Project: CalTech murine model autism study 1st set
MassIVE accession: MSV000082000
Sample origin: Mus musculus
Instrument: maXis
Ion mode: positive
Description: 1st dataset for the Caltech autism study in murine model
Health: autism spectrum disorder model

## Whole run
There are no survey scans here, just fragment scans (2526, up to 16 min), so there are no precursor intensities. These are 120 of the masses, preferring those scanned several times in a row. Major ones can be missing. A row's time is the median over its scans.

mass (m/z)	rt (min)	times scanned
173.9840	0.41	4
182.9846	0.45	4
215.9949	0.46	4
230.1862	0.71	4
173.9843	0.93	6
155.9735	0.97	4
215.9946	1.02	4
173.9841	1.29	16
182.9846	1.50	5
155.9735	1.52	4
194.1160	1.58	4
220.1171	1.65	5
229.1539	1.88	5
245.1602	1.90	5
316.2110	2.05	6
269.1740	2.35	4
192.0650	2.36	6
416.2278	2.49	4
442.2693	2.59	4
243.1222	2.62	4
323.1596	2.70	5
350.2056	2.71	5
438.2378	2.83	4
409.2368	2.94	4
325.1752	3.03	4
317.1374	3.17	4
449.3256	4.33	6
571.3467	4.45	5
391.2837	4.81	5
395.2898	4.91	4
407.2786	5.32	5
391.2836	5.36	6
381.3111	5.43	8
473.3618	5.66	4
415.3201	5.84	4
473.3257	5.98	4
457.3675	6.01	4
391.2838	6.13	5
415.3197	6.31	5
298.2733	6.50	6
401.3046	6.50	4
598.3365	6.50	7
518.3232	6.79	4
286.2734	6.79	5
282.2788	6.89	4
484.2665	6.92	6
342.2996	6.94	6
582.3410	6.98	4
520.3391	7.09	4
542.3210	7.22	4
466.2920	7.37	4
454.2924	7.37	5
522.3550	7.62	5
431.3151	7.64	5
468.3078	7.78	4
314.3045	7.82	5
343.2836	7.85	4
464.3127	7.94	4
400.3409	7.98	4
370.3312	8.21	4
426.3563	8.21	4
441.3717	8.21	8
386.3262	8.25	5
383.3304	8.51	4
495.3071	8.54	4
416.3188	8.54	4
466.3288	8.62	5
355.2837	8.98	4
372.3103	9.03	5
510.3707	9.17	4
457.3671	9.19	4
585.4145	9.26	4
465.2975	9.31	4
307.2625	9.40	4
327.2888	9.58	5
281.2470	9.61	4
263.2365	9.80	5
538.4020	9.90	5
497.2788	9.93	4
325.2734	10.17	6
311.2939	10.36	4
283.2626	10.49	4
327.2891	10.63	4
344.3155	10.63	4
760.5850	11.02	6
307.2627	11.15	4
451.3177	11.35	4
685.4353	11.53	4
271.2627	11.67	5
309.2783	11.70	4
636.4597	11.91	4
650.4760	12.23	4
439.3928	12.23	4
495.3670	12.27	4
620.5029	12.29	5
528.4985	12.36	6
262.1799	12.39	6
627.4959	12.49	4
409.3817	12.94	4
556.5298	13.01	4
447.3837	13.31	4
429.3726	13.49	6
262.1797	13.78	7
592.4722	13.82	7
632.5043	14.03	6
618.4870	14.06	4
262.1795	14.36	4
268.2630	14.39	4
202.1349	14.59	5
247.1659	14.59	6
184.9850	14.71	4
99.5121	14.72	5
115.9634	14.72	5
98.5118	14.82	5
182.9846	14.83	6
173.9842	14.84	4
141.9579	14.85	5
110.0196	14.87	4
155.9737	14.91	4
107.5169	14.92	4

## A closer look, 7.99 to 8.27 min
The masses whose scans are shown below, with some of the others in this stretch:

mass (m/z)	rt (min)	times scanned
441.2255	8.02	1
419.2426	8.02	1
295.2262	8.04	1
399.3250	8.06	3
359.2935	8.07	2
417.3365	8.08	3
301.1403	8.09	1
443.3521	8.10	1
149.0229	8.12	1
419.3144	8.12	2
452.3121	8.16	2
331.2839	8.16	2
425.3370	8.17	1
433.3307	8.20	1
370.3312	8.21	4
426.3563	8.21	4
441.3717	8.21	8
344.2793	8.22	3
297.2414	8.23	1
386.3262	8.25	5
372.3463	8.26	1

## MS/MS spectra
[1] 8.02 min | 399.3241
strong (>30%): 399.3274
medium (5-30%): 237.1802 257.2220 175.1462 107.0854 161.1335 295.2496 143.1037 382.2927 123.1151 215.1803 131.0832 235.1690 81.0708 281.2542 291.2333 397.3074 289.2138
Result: Best ion formula, uncertain: C27H43O2+.

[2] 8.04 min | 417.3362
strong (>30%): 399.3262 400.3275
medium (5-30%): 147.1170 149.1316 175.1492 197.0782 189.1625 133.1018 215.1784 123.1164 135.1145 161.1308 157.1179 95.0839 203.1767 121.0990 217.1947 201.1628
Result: Ion formula C27H45O3+; adduct and structure open.
Annotated peaks:
  123.1164 C9H15+
  133.1018 C10H13+
  147.1170 C11H15+
  149.1316 C11H17+
  189.1625 C14H21+
  201.1628 C15H21+
  215.1784 C16H23+
  217.1947 C16H25+
  399.3262 C27H43O2+ (loss of H2O)
Chance of each structure:
  0.15 3beta,7beta-Dihydroxy-5beta-cholestan-26-oic acid, CC(CCCC(C)C1CCC2C3C(O)CC4CC(O)CCC4(C)C3CCC12C)C(=O)O as [M+H-H2O]+
  0.05 3beta,12alpha-Dihydroxy-5beta-cholestan-26-oic acid, CC(CCCC(C)C1CCC2C3CCC4CC(O)CCC4(C)C3CC(O)C12C)C(=O)O as [M+H-H2O]+
  0.04 3-hydroxy-5-cholestenoic acid, CC(CCCC(C)C1CCC2C3CC=C4CC(O)CCC4(C)C3CCC12C)C(=O)O as [M+H]+
  0.76 other

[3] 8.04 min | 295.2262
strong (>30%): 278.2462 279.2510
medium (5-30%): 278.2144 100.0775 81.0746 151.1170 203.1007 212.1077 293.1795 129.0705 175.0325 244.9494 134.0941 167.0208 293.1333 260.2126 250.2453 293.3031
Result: Best ion formula, uncertain: C18H31O3+. Some main peaks are unassigned, so the spectrum may be mixed.

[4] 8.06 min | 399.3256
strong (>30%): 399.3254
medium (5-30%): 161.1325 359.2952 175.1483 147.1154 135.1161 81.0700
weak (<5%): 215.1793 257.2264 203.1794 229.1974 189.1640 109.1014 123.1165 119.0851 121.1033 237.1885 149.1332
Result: Ion formula C27H43O2+; adduct and structure open. Likely class: Steroids and steroid derivatives.
Annotated peaks:
  81.0700 C6H9+
  109.1014 C8H13+
  119.0851 C9H11+
  123.1165 C9H15+
  135.1161 C10H15+
  161.1325 C12H17+
  175.1483 C13H19+
  189.1640 C14H21+
  203.1794 C15H23+
  215.1793 C16H23+
  257.2264 C19H29+
  359.2952 C24H39O2+ (loss of C3H4)
  399.3254 C27H43O2+ precursor

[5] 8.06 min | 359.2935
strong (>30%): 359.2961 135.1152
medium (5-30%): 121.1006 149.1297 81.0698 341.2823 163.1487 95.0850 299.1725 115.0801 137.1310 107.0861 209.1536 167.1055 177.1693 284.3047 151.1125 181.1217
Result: Neutral losses: H2O to 341.2823. Low-mass fragments fit 121.1006 C9H13+, 107.0861 C8H11+, 95.0850 C7H11+, 81.0698 C6H9+.

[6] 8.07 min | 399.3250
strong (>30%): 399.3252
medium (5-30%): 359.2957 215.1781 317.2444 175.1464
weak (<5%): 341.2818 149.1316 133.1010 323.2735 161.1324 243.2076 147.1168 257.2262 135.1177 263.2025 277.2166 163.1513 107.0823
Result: Ion formula C27H43O2+; adduct and structure open. This scan alone may not settle the call.

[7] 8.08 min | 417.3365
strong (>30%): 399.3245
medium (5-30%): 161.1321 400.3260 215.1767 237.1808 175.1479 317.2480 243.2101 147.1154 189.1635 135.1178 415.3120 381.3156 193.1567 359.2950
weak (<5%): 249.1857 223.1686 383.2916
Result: Ion formula C27H45O3+; adduct and structure open. Likely class: Steroids and steroid derivatives.
Annotated peaks:
  161.1321 C12H17+
  175.1479 C13H19+
  189.1635 C14H21+
  223.1686 C14H23O2+
  243.2101 C18H27+
  249.1857 C16H25O2+
  317.2480 C21H33O2+
  359.2950 C24H39O2+ (loss of C3H6O)
  381.3156 C27H41O+ (loss of 2 H2O)
  383.2916 C26H39O2+
  399.3245 C27H43O2+ (loss of H2O)
Chance of each structure:
  0.14 3beta,7beta-Dihydroxy-5beta-cholestan-26-oic acid, CC(CCCC(C)C1CCC2C3C(O)CC4CC(O)CCC4(C)C3CCC12C)C(=O)O as [M+H-H2O]+
  0.05 3beta,12alpha-Dihydroxy-5beta-cholestan-26-oic acid, CC(CCCC(C)C1CCC2C3CCC4CC(O)CCC4(C)C3CC(O)C12C)C(=O)O as [M+H-H2O]+
  0.04 3-hydroxy-5-cholestenoic acid, CC(CCCC(C)C1CCC2C3CC=C4CC(O)CCC4(C)C3CCC12C)C(=O)O as [M+H]+
  0.77 other

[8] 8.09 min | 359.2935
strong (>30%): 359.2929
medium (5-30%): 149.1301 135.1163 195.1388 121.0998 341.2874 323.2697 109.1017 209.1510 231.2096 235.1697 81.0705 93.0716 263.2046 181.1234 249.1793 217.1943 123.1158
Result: Ion formula C24H39O2+; adduct and structure open.

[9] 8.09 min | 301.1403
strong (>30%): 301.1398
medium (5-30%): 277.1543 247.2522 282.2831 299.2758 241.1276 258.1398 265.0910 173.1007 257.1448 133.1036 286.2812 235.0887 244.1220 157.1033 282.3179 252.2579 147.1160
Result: Ion formula C16H22NaO4+; adduct and structure open. Another ion of the same compound would help confirm this.

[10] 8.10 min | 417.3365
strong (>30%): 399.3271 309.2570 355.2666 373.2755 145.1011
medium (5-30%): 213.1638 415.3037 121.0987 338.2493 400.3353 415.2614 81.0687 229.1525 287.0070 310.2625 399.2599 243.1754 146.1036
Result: Ion formula C27H45O3+; adduct and structure open.

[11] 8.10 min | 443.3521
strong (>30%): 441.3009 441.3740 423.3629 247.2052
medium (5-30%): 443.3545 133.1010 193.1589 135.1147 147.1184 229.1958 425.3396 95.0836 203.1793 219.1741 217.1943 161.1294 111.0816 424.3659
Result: Ion formula C29H47O3+; adduct and structure open.

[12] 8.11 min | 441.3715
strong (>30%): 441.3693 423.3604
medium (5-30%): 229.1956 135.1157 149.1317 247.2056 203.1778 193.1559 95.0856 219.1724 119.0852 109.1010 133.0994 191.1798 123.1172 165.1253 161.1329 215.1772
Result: Ion formula C30H49O2+; adduct and structure open.
Annotated peaks:
  95.0856 C7H11+
  109.1010 C8H13+
  119.0852 C9H11+
  123.1172 C9H15+
  135.1157 C10H15+
  149.1317 C11H17+
  161.1329 C12H17+
  191.1798 C14H23+
  229.1956 C17H25+
  247.2056 C17H27O+
  423.3604 C30H47O+ (loss of H2O)
  441.3693 C30H49O2+ precursor

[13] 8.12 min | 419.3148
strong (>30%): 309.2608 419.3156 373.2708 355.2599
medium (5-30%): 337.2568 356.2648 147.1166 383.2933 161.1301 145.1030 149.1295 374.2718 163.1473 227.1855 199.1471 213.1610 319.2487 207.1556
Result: Ion formula C26H43O4+; adduct and structure open. This scan alone may not settle the call.

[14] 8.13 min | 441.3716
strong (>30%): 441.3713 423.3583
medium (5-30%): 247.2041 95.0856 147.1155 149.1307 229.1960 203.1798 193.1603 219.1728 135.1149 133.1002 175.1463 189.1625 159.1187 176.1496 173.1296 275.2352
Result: Ion formula C30H49O2+; adduct and structure open.

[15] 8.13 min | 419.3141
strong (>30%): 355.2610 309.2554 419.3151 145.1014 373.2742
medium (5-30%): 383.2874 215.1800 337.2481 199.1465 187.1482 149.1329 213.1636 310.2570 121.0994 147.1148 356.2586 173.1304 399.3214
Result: Likely formula C26H42O4 ([M+H]+, ion C26H43O4+). Likely class: Steroids and steroid derivatives.
Annotated peaks:
  145.1014 C11H13+
  149.1329 C11H17+
  187.1482 C14H19+
  213.1636 C16H21+
  215.1800 C16H23+
  309.2554 C23H33+
  355.2610 C24H35O2+
  373.2742 C24H37O3+ (loss of C2H6O)
  419.3151 C26H43O4+ precursor
Chance of each structure for C26H42O4 [M+H]+:
  0.10 CCOC(=O)CCC(C)C1CCC2C3CCC4CC(O)CCC4(C)C3CC(=O)C12C (in silico)
  0.90 other

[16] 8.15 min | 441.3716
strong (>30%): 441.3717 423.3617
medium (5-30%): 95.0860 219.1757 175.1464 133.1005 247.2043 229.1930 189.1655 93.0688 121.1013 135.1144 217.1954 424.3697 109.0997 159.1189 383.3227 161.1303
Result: Ion formula C30H49O2+; adduct and structure open.

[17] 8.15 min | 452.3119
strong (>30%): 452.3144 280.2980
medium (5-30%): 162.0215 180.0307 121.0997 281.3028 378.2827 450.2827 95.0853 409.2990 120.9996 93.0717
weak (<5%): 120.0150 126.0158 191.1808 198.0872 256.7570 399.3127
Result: Best ion formula, uncertain: C22H47NO6P+. This scan alone may not settle the call.

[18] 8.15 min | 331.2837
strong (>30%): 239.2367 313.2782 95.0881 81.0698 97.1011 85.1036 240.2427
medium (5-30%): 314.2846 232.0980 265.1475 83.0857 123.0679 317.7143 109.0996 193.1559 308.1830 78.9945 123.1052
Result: Ion formula C19H39O4+; adduct and structure open. Some main peaks are unassigned, so the spectrum may be mixed.

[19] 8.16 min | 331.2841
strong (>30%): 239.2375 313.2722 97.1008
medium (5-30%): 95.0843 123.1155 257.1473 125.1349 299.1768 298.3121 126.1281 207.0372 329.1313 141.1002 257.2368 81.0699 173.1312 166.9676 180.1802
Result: Likely formula C19H38O4 ([M+H]+, ion C19H39O4+).
Annotated peaks:
  81.0699 C6H9+
  97.1008 C7H13+
  173.1312 C13H17+
  239.2375 C16H31O+ (loss of C3H8O3)
  313.2722 C19H37O3+ (loss of H2O)

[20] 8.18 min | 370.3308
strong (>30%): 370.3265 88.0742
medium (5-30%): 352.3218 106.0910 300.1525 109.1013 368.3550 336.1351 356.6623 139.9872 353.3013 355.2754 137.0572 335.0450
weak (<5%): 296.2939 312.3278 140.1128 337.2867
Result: Low-mass fragments fit 109.1013 C8H13+.

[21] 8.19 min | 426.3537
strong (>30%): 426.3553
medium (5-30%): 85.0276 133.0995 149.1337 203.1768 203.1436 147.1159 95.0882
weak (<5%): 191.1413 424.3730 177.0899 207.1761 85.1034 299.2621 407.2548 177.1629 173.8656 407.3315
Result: Low-mass fragments fit 147.1159 C11H15+, 85.0276 C4H5O2+.

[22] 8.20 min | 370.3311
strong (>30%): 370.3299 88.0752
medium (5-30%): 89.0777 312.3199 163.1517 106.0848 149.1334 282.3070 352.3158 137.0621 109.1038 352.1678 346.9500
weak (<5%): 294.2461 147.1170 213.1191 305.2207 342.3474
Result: Ion formula C22H44NO3+; adduct and structure open.
Annotated peaks:
  88.0752 C4H10NO+
  147.1170 C11H15+
  370.3299 C22H44NO3+ precursor

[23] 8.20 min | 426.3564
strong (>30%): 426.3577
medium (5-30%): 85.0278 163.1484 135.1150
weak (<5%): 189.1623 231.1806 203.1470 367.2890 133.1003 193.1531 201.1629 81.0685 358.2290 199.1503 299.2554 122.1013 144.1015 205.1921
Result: Best ion formula, uncertain: C25H48NO4+.

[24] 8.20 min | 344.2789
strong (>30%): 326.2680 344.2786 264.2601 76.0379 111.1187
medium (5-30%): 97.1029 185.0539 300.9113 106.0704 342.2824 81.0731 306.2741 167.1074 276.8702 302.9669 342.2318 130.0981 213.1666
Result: Ion formula C19H38NO4+; adduct and structure open.

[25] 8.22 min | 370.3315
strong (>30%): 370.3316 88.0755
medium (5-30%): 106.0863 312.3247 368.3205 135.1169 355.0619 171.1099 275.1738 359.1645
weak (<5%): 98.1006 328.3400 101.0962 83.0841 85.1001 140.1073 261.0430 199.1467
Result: Ion formula C22H44NO3+; adduct and structure open.
Annotated peaks:
  85.1001 C6H13+
  88.0755 C4H10NO+
  101.0962 C6H13O+
  106.0863 C4H12NO2+
  135.1169 C10H15+
  140.1073 C8H14NO+
  199.1467 C15H19+
  312.3247 C20H42NO+ (loss of C2H2O2)
  370.3316 C22H44NO3+ precursor

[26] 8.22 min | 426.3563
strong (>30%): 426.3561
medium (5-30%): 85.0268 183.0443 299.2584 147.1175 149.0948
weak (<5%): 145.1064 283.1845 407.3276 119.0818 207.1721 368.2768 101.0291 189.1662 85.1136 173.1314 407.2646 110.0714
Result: Best ion formula, uncertain: C25H48NO4+. This scan alone may not settle the call.

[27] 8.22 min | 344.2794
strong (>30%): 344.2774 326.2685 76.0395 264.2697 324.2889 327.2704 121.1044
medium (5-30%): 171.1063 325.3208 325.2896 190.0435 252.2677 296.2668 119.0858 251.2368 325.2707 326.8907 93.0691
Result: Ion formula C19H38NO4+; adduct and structure open.

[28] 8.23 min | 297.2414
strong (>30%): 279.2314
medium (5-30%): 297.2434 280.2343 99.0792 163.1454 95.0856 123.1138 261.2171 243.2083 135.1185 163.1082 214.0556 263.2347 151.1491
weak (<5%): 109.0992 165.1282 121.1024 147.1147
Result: Ion formula C18H33O3+; adduct and structure open. This scan alone may not settle the call.
Annotated peaks:
  95.0856 C7H11+
  99.0792 C6H11O+
  279.2314 C18H31O2+ (loss of H2O)
  297.2434 C18H33O3+ precursor

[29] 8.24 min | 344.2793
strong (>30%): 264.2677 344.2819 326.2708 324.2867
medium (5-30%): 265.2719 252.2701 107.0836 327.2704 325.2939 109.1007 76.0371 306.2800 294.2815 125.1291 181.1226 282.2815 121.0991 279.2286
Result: Ion formula C19H38NO4+; adduct and structure open. This scan alone may not settle the call.

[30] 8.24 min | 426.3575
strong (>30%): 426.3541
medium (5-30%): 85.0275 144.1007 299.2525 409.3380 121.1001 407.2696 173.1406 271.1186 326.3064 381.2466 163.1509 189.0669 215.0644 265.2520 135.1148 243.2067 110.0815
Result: Best ion formula, uncertain: C25H48NO4+.

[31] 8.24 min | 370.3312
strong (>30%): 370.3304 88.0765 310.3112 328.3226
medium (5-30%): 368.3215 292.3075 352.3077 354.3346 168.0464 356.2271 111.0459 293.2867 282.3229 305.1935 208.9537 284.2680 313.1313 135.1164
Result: Best ion formula, uncertain: C22H44NO3+.

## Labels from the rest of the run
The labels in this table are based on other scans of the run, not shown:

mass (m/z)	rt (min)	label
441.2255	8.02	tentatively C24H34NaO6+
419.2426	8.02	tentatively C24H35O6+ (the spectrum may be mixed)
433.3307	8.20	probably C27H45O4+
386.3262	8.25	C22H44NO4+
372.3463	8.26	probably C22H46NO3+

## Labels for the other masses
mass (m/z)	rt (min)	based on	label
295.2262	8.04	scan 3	tentatively C18H31O3+ (the spectrum may be mixed)
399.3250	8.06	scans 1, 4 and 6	tentatively C27H43O2+
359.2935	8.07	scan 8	probably C24H39O2+
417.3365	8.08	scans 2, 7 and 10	C27H45O3+
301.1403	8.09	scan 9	probably C16H22NaO4+
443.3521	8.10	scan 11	probably C29H47O3+
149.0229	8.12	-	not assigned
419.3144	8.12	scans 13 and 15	probably C26H42O4 [M+H]+
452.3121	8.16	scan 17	tentatively C22H47NO6P+
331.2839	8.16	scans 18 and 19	probably C19H38O4 [M+H]+
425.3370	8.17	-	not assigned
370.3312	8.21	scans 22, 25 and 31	C22H44NO3+
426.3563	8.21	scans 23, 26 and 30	tentatively C25H48NO4+
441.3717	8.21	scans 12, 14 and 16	C30H49O2+
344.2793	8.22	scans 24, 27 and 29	probably C19H38NO4+
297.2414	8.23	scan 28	probably C18H33O3+